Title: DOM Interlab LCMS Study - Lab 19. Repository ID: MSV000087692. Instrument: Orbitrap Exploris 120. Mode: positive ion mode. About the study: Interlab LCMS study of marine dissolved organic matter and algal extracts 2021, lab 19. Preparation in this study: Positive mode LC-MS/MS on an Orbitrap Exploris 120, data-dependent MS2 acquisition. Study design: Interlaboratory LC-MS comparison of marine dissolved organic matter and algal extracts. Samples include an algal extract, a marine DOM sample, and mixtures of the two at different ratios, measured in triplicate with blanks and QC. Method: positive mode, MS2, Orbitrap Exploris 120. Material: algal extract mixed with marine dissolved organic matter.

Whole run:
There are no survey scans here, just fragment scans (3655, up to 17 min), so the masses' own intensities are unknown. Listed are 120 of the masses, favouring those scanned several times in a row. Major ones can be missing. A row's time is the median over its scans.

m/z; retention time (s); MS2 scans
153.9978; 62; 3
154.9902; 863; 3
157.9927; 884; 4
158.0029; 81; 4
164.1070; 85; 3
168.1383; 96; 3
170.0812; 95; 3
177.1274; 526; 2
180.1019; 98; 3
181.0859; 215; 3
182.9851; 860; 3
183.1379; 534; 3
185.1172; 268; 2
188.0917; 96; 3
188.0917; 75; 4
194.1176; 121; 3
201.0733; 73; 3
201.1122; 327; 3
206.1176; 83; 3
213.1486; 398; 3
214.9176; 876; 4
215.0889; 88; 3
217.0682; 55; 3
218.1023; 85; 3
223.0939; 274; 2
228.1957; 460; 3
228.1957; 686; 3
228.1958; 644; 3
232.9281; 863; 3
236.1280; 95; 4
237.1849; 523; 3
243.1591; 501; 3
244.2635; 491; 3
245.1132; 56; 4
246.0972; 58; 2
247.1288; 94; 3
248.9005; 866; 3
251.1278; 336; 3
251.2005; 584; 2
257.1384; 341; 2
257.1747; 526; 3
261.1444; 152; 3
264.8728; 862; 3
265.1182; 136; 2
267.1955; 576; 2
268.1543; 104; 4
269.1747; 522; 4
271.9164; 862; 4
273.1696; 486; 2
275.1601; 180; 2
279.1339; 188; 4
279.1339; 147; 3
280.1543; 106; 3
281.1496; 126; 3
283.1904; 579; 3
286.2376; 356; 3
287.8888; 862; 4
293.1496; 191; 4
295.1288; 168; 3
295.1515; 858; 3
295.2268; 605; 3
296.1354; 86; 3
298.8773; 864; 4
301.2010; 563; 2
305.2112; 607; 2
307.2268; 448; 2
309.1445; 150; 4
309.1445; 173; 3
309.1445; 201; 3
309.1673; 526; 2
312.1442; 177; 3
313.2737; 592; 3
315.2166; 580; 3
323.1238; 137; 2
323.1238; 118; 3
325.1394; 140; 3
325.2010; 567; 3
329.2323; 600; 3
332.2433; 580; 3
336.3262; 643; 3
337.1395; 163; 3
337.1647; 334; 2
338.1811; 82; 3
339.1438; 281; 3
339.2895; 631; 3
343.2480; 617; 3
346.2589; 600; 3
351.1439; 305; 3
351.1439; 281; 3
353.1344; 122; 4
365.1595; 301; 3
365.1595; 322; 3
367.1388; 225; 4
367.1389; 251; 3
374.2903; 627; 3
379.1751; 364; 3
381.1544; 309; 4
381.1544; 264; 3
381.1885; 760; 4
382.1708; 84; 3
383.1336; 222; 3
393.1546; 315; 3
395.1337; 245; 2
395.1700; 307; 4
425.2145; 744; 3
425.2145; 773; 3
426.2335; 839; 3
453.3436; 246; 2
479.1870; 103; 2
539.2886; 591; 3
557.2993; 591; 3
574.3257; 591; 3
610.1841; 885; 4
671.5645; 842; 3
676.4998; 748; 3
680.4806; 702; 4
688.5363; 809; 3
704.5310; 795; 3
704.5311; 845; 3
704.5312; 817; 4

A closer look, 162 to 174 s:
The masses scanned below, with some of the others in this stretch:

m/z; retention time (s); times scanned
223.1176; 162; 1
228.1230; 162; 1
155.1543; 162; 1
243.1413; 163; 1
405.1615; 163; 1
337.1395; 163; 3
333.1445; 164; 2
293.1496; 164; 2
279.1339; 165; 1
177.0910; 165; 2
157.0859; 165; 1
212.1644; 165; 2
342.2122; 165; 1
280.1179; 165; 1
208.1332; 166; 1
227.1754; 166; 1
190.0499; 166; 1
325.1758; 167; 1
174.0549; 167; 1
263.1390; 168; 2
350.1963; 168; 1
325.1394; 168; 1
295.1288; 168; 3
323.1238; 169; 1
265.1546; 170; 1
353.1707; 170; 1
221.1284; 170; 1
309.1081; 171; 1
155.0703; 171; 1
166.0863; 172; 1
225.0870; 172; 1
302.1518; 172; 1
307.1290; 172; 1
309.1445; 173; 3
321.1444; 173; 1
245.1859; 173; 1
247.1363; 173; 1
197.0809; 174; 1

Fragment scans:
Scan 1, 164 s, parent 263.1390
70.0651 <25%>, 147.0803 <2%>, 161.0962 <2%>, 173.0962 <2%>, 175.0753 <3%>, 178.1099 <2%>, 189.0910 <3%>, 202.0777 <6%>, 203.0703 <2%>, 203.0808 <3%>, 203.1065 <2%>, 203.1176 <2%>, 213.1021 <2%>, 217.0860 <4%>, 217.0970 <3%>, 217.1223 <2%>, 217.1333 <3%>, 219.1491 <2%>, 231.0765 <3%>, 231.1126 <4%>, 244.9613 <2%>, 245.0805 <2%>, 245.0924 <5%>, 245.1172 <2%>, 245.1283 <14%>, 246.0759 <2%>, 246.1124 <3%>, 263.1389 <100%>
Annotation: Ion formula probably C14H19N2O3+.
Peak assignments:
263.1389 C14H19N2O3+ precursor
246.1124 C14H16NO3+ (loss of NH3)
245.1283 C14H17N2O2+ (loss of H2O)
231.1126 C13H15N2O2+ (loss of CH4O)
219.1491 C13H19N2O+ (loss of CO2)
217.1333 C13H17N2O+ (loss of CH2O2)
217.0970 C12H13N2O2+ (loss of C2H6O)
217.0860 C13H13O3+ (loss of CH6N2)
213.1021 C13H13N2O+
203.1176 C12H15N2O+ (loss of C2H4O2)
203.1065 C13H15O2+ (loss of CH4N2O)
203.0703 C12H11O3+ (loss of C2H8N2)
189.0910 C12H13O2+ (loss of C2H6N2O)
175.0753 C11H11O2+ (loss of C3H8N2O)
173.0962 C12H13O+ (loss of C2H6N2O2)
161.0962 C11H13O+
147.0803 C10H11O+
70.0651 C4H8N+

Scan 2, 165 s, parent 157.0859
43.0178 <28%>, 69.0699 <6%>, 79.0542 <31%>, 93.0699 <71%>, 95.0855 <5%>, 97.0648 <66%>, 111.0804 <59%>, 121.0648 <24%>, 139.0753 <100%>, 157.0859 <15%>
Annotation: The ion is C8H13O3+.
Peak assignments:
157.0859 C8H13O3+ precursor
139.0753 C8H11O2+ (loss of H2O)
121.0648 C8H9O+ (loss of 2 H2O)
111.0804 C7H11O+ (loss of CH2O2)
97.0648 C6H9O+ (loss of C2H4O2)
95.0855 C7H11+ (loss of CH2O3)
93.0699 C7H9+ (loss of CH2O2 + H2O)
79.0542 C6H7+ (loss of C2H6O3)
69.0699 C5H9+ (loss of C3H4O3)
43.0178 C2H3O+

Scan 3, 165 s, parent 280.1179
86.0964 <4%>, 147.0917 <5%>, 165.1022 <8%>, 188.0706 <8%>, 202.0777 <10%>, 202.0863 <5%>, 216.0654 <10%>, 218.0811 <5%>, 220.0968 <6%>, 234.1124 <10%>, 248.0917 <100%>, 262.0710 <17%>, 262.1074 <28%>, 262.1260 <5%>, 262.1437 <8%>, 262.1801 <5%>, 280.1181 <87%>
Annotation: The ion is C14H18NO5+.
Peak assignments:
280.1181 C14H18NO5+ precursor
262.1074 C14H16NO4+ (loss of H2O)
248.0917 C13H14NO4+ (loss of CH4O)
234.1124 C13H16NO3+ (loss of CH2O2)
220.0968 C12H14NO3+ (loss of C2H4O2)
218.0811 C12H12NO3+ (loss of C2H6O2)
216.0654 C12H10NO3+
188.0706 C11H10NO2+ (loss of C3H8O3)
86.0964 C5H12N+

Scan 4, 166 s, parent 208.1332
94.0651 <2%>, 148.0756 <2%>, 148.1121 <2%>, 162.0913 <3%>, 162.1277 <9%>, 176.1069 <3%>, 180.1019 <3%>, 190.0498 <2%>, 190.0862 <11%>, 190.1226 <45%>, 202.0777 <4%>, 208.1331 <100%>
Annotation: The ion is C12H18NO2+.
Peak assignments:
208.1331 C12H18NO2+ precursor
190.1226 C12H16NO+ (loss of H2O)
180.1019 C10H14NO2+ (loss of C2H4)
176.1069 C11H14NO+ (loss of CH4O)
162.1277 C11H16N+ (loss of CH2O2)
162.0913 C10H12NO+ (loss of C2H6O)
148.1121 C10H14N+ (loss of C2H4O2)
148.0756 C9H10NO+ (loss of C3H8O)
94.0651 C6H8N+

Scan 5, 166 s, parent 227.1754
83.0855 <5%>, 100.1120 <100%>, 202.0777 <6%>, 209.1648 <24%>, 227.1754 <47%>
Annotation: The ion is C12H23N2O2+.
Peak assignments:
227.1754 C12H23N2O2+ precursor
209.1648 C12H21N2O+ (loss of H2O)
100.1120 C6H14N+
83.0855 C6H11+

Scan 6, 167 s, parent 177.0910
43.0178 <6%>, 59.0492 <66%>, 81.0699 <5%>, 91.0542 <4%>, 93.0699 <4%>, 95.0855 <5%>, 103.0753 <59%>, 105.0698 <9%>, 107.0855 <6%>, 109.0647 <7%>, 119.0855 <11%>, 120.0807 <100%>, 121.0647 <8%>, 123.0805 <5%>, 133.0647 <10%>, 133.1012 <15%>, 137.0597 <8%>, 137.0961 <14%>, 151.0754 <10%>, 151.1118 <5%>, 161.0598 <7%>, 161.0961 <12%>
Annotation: Precursor loses CO2 to 133.1012. Fragments with one fitting formula: 151.0754 C9H11O2+, 137.0597 C8H9O2+, 133.1012 C10H13+, 121.0647 C8H9O+, 120.0807 C8H10N+, 119.0855 C9H11+, 109.0647 C7H9O+, 107.0855 C8H11+, 105.0698 C8H9+, 95.0855 C7H11+, 59.0492 C3H7O+, 43.0178 C2H3O+. Possible markers: 120.0807 (phenylalanine immonium).

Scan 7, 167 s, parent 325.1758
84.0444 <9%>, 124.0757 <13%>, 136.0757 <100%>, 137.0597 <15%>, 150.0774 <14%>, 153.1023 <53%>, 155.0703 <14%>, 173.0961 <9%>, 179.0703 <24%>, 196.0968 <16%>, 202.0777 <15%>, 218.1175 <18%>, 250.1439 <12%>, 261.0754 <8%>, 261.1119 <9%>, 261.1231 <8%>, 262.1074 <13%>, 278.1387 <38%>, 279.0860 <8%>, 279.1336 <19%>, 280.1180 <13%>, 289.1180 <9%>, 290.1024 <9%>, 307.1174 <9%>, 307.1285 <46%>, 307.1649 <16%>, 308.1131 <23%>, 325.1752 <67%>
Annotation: Ion formula probably C16H25N2O5+.
Peak assignments:
325.1752 C16H25N2O5+ precursor
307.1649 C16H23N2O4+ (loss of H2O)
280.1180 C14H18NO5+ (loss of C2H7N)
279.1336 C14H19N2O4+ (loss of C2H6O)
278.1387 C15H20NO4+ (loss of CH5NO)
262.1074 C14H16NO4+
261.1231 C14H17N2O3+
261.1119 C15H17O4+
250.1439 C14H20NO3+ (loss of C2H5NO2)
218.1175 C13H16NO2+
196.0968 C10H14NO3+
179.0703 C10H11O3+
173.0961 C12H13O+
155.0703 C8H11O3+
153.1023 C8H13N2O+
137.0597 C8H9O2+
136.0757 C8H10NO+
124.0757 C7H10NO+
84.0444 C4H6NO+

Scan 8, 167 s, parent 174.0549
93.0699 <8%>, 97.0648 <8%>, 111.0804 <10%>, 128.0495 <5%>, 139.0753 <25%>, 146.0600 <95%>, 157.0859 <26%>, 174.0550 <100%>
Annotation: [M+H]+ of C10H7NO2; a weak lead is 2-quinolinecarboxylic acid, O=C(O)c1ccc2ccccc2n1 or something close to it.
Chance of each structure for C10H7NO2 [M+H]+:
2-quinolinecarboxylic acid, O=C(O)c1ccc2ccccc2n1 45%
none of these 55%
Peak assignments:
174.0550 C10H8NO2+ precursor
146.0600 C9H8NO+ (loss of CO)
128.0495 C9H6N+ (loss of CH2O2)

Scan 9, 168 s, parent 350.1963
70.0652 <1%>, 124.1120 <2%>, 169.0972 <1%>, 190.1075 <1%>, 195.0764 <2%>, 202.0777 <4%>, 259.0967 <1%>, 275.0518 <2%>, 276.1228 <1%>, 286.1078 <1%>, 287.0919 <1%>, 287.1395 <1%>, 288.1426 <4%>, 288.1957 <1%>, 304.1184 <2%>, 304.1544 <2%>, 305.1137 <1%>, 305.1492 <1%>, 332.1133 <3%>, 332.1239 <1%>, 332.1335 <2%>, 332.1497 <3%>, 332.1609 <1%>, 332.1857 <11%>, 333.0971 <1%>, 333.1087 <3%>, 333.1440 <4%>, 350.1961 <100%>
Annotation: Ion formula probably C19H28NO5+.

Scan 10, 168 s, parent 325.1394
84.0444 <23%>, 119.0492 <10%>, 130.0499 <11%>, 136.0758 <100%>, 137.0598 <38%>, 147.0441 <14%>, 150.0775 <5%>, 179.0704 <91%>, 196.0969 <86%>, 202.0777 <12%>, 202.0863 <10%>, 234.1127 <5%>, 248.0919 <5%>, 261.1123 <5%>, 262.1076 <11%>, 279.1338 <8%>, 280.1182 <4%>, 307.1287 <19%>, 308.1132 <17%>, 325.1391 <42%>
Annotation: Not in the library, but it fragments like Glutamyltyrosine (NC(CCC(=O)NC(Cc1ccc(O)cc1)C(=O)O)C(=O)O) offset by +14.0157 = +CH2. So [M+H]+ of C15H20N2O6. Reads as one more CH2 (methylated form or homolog). The formula is firmer than the structure.
Peak assignments:
325.1391 C15H21N2O6+ precursor
308.1132 C15H18NO6+ (loss of NH3)
307.1287 C15H19N2O5+ (loss of H2O)
262.1076 C14H16NO4+ (loss of CH5NO2)
248.0919 C13H14NO4+ (loss of C2H7NO2)
196.0969 C10H14NO3+
179.0704 C10H11O3+
147.0441 C9H7O2+
137.0598 C8H9O2+
136.0758 C8H10NO+
130.0499 C5H8NO3+
119.0492 C8H7O+
84.0444 C4H6NO+

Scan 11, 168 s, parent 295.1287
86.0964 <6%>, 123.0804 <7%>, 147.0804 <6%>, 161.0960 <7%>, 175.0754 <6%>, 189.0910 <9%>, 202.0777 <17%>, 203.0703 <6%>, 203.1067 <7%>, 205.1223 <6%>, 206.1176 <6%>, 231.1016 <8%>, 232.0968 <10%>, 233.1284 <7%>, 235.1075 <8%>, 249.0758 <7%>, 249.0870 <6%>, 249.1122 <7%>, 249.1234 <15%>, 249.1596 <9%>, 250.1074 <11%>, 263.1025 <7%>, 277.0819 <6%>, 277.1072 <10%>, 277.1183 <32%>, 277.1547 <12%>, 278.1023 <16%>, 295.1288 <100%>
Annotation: Likely formula C14H18N2O5 ([M+H]+, ion C14H19N2O5+).
Chance of each structure for C14H18N2O5 [M+H]+:
NC(=O)CCC(NC(Cc1ccccc1)C(=O)O)C(=O)O 45%
Aspartame, COC(=O)C(Cc1ccccc1)NC(=O)C(N)CC(=O)O 21%
NC(=O)CCC(C(=O)O)N1C(=O)C2C3CCC(C3)C2C1=O 4%
Glutamylphenylalanine, NC(CCC(=O)NC(Cc1ccccc1)C(=O)O)C(=O)O 4%
none of these 26%
Peak assignments:
295.1288 C14H19N2O5+ precursor
278.1023 C14H16NO5+ (loss of NH3)
277.1183 C14H17N2O4+ (loss of H2O)
263.1025 C13H15N2O4+ (loss of CH4O)
250.1074 C13H16NO4+ (loss of CH3NO)
249.1234 C13H17N2O3+ (loss of CH2O2)
249.0870 C12H13N2O4+ (loss of C2H6O)
249.0758 C13H13O5+ (loss of CH6N2)
235.1075 C12H15N2O3+ (loss of C2H4O2)
233.1284 C13H17N2O2+ (loss of CH2O3)
232.0968 C13H14NO3+ (loss of CH5NO2)
206.1176 C12H16NO2+ (loss of C2H3NO3)
205.1223 C13H17O2+ (loss of CH2N2O3)
203.1067 C13H15O2+ (loss of CH4N2O3)
203.0703 C12H11O3+ (loss of C2H8N2O2)
189.0910 C12H13O2+
175.0754 C11H11O2+
161.0960 C11H13O+
147.0804 C10H11O+
86.0964 C5H12N+

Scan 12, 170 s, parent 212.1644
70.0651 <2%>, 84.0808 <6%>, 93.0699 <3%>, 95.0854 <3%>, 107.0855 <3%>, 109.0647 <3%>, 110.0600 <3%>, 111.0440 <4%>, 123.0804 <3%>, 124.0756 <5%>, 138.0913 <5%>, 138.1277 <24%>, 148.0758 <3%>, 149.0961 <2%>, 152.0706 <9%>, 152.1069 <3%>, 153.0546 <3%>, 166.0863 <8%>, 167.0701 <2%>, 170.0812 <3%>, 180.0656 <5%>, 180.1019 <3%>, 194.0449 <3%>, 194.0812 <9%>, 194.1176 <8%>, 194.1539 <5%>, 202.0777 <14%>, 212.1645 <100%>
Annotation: The ion is C12H22NO2+.
Peak assignments:
212.1645 C12H22NO2+ precursor
194.1539 C12H20NO+ (loss of H2O)
152.1069 C9H14NO+ (loss of C3H8O)
149.0961 C10H13O+
138.1277 C9H16N+ (loss of C3H6O2)
138.0913 C8H12NO+ (loss of C4H10O)
124.0756 C7H10NO+ (loss of C5H12O)
111.0440 C6H7O2+
110.0600 C6H8NO+
109.0647 C7H9O+
107.0855 C8H11+
95.0854 C7H11+
93.0699 C7H9+
84.0808 C5H10N+
70.0651 C4H8N+

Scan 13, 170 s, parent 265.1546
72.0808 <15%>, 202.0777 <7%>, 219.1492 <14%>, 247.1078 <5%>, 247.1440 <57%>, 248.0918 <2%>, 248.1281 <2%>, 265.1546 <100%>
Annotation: The ion is C14H21N2O3+.
Peak assignments:
265.1546 C14H21N2O3+ precursor
248.1281 C14H18NO3+ (loss of NH3)
247.1440 C14H19N2O2+ (loss of H2O)
219.1492 C13H19N2O+ (loss of CH2O2)
72.0808 C4H10N+

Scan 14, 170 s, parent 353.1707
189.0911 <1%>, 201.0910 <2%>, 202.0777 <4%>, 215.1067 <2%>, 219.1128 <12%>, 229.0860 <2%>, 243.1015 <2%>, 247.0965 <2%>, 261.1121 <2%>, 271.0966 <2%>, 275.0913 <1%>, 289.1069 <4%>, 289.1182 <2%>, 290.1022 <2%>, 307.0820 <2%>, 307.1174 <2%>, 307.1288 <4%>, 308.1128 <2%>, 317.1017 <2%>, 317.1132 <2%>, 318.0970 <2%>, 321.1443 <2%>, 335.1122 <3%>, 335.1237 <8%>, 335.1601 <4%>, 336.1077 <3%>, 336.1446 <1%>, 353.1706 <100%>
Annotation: The ion is C17H25N2O6+. Another ion of the same compound would help confirm this.
Peak assignments:
353.1706 C17H25N2O6+ precursor
336.1446 C17H22NO6+ (loss of NH3)
335.1601 C17H23N2O5+ (loss of H2O)
321.1443 C16H21N2O5+ (loss of CH4O)
308.1128 C15H18NO6+ (loss of C2H7N)
307.1288 C15H19N2O5+ (loss of C2H6O)
307.1174 C16H19O6+ (loss of CH6N2)
290.1022 C15H16NO5+
289.1182 C15H17N2O4+
289.1069 C16H17O5+
275.0913 C15H15O5+
271.0966 C16H15O4+
261.1121 C15H17O4+ (loss of C2H8N2O2)
247.0965 C14H15O4+
243.1015 C15H15O3+
229.0860 C14H13O3+
219.1128 C12H15N2O2+
215.1067 C14H15O2+
201.0910 C13H13O2+
189.0911 C12H13O2+

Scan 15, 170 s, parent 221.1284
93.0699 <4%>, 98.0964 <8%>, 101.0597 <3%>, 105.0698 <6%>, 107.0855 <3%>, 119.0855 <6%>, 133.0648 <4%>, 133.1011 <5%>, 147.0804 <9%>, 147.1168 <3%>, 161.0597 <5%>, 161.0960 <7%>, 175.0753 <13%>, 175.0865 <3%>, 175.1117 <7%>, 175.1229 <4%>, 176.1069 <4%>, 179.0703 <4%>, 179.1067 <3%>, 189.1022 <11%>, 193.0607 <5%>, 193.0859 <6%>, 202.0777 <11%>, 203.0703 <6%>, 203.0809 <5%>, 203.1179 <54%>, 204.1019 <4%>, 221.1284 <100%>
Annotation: Likely formula C12H16N2O2 ([M+H]+, ion C12H17N2O2+).
Peak assignments:
221.1284 C12H17N2O2+ precursor
204.1019 C12H14NO2+ (loss of NH3)
203.1179 C12H15N2O+ (loss of H2O)
189.1022 C11H13N2O+ (loss of CH4O)
179.1067 C11H15O2+ (loss of CH2N2)
176.1069 C11H14NO+ (loss of CH3NO)
175.1229 C11H15N2+ (loss of CH2O2)
175.0865 C10H11N2O+ (loss of C2H6O)
175.0753 C11H11O2+ (loss of CH6N2)
161.0960 C11H13O+ (loss of CH4N2O)
161.0597 C10H9O2+ (loss of C2H8N2)
147.1168 C11H15+ (loss of CH2N2O2)
147.0804 C10H11O+ (loss of C2H6N2O)
133.1011 C10H13+ (loss of C2H4N2O2)
133.0648 C9H9O+ (loss of C3H8N2O)
119.0855 C9H11+
107.0855 C8H11+
105.0698 C8H9+
101.0597 C5H9O2+
98.0964 C6H12N+
93.0699 C7H9+

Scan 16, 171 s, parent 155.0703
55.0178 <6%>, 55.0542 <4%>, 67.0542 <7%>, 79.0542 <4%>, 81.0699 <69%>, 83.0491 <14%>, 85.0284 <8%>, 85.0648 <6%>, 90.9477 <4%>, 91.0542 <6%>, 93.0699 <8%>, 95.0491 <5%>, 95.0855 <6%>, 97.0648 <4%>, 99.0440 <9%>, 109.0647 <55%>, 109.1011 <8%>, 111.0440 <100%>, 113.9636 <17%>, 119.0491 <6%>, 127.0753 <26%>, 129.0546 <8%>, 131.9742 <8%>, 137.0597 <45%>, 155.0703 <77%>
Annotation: Level 3: related to the [M+H-H2O]+ ion of Monomethyl glutaric acid, COC(=O)CCCC(=O)O, with +C2H2 (+26.0157 Da). Ion formula C8H11O3+. The formula is firmer than the structure.
Peak assignments:
155.0703 C8H11O3+ precursor
137.0597 C8H9O2+ (loss of H2O)
129.0546 C6H9O3+ (loss of C2H2)
111.0440 C6H7O2+ (loss of C2H4O)
109.0647 C7H9O+ (loss of CH2O2)
99.0440 C5H7O2+ (loss of C3H4O)
97.0648 C6H9O+ (loss of C2H2O2)
95.0491 C6H7O+ (loss of C2H4O2)
93.0699 C7H9+ (loss of CH2O3)
91.0542 C7H7+ (loss of CH2O2 + H2O)
85.0284 C4H5O2+ (loss of C4H6O)
83.0491 C5H7O+ (loss of C3H4O2)
81.0699 C6H9+ (loss of C2H2O3)
79.0542 C6H7+ (loss of C2H4O3)
67.0542 C5H7+ (loss of C3H4O3)
55.0542 C4H7+
55.0178 C3H3O+

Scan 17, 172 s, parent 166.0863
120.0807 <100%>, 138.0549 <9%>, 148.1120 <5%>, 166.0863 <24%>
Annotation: The ion is C9H12NO2+.
Peak assignments:
166.0863 C9H12NO2+ precursor
138.0549 C7H8NO2+ (loss of C2H4)
120.0807 C8H10N+ (loss of CH2O2)

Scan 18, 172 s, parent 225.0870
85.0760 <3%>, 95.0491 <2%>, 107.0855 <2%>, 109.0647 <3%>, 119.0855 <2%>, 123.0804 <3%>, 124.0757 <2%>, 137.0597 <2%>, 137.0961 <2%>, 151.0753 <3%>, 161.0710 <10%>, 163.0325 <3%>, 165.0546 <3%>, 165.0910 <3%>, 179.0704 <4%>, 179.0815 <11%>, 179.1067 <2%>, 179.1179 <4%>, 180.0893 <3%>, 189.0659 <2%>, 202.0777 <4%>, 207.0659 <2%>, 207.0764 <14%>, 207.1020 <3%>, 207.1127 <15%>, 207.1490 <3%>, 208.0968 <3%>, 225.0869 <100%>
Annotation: Ion formula probably C10H13N2O4+.
Peak assignments:
225.0869 C10H13N2O4+ precursor
207.0764 C10H11N2O3+ (loss of H2O)
189.0659 C10H9N2O2+ (loss of 2 H2O)
180.0893 C9H12N2O2+•
179.0815 C9H11N2O2+ (loss of CH2O2)
165.0546 C9H9O3+ (loss of CH4N2O)
161.0710 C9H9N2O+ (loss of CH2O2 + H2O)
151.0753 C9H11O2+ (loss of CH2N2O2)
137.0597 C8H9O2+ (loss of C2H4N2O2)
124.0757 C7H10NO+
119.0855 C9H11+
109.0647 C7H9O+
107.0855 C8H11+
95.0491 C6H7O+
85.0760 C4H9N2+

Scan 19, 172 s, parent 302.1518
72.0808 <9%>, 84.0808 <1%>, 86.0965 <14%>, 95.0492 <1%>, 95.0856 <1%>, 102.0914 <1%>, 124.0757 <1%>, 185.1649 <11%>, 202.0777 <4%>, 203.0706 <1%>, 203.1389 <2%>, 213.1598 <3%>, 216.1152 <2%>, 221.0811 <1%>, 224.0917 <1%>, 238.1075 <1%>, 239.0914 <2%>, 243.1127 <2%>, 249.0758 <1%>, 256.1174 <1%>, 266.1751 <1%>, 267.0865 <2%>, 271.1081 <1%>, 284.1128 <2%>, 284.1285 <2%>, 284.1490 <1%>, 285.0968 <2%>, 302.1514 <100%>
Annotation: Fragments with one fitting formula: 124.0757 C7H10NO+, 102.0914 C5H12NO+, 95.0856 C7H11+, 95.0492 C6H7O+, 86.0965 C5H12N+, 84.0808 C5H10N+, 72.0808 C4H10N+. Possible markers: 86.0965 (leucine or isoleucine immonium).

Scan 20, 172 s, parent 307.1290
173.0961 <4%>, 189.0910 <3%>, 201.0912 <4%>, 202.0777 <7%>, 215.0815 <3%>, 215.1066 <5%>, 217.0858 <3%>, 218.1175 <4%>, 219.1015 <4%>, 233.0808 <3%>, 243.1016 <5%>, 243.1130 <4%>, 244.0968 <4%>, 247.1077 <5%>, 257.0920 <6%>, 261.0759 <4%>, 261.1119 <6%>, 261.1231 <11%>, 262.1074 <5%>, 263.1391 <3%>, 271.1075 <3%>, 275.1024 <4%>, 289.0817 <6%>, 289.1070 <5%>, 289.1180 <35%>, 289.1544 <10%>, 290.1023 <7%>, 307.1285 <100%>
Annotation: Appears at about the same time as scan 10, and the two masses fit one molecule, C15H20N2O6, as [M+H]+ there and [M+H-H2O]+ here. The ion is then C15H19N2O5+.
Peak assignments:
307.1285 C15H19N2O5+ precursor
290.1023 C15H16NO5+ (loss of NH3)
289.1180 C15H17N2O4+ (loss of H2O)
275.1024 C14H15N2O4+ (loss of CH4O)
271.1075 C15H15N2O3+ (loss of 2 H2O)
263.1391 C14H19N2O3+ (loss of CO2)
262.1074 C14H16NO4+ (loss of CH3NO)
261.1231 C14H17N2O3+ (loss of CH2O2)
261.0759 C14H13O5+ (loss of CH6N2)
257.0920 C14H13N2O3+
247.1077 C13H15N2O3+ (loss of C2H4O2)
244.0968 C14H14NO3+ (loss of CH5NO2)
243.1130 C14H15N2O2+ (loss of CH2O2 + H2O)
233.0808 C13H13O4+ (loss of C2H6N2O)
219.1015 C13H15O3+ (loss of C2H4N2O2)
218.1175 C13H16NO2+ (loss of C2H3NO3)
217.0858 C13H13O3+ (loss of C2H6N2O2)
215.1066 C14H15O2+ (loss of CH4N2O3)
215.0815 C12H11N2O2+ (loss of C3H8O3)
201.0912 C13H13O2+
189.0910 C12H13O2+
173.0961 C12H13O+

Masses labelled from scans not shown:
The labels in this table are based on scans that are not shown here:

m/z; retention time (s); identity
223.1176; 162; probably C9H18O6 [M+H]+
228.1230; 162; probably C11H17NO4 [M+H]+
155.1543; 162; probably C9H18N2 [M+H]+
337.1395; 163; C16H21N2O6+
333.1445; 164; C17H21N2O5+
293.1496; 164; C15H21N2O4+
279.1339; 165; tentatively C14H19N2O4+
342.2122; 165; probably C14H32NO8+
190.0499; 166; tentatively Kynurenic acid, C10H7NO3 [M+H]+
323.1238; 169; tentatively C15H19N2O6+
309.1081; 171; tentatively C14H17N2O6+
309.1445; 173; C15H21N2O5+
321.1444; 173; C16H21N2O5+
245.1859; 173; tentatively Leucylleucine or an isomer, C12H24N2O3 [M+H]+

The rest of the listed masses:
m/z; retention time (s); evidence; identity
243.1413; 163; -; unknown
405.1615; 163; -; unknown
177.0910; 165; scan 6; unknown
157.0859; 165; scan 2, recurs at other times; C8H13O3+ (perhaps background, or a peak's tail)
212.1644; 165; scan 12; C12H22NO2+
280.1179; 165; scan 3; C14H18NO5+
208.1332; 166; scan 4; C12H18NO2+
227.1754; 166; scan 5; C12H23N2O2+
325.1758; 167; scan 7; tentatively C16H25N2O5+
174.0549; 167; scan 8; tentatively 2-quinolinecarboxylic acid or an isomer, C10H7NO2 [M+H]+
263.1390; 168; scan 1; tentatively C14H19N2O3+
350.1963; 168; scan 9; tentatively C19H28NO5+
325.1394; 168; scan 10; probably C15H20N2O6 [M+H]+
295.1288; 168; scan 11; probably C14H18N2O5 [M+H]+
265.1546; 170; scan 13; C14H21N2O3+
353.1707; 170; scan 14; probably C17H25N2O6+
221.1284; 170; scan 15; probably C12H16N2O2 [M+H]+
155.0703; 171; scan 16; C8H11O3+
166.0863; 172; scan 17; C9H12NO2+
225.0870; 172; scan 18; tentatively C10H13N2O4+
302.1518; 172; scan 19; unknown
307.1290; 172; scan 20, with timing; probably [M+H-H2O]+ of the molecule that gives 325.1394 (C15H20N2O6)
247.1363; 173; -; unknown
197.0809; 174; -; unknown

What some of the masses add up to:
- At 168 s, 2 masses probably come from one molecule, C15H20N2O6: 325.1394 [M+H]+ and 307.1290 [M+H-H2O]+.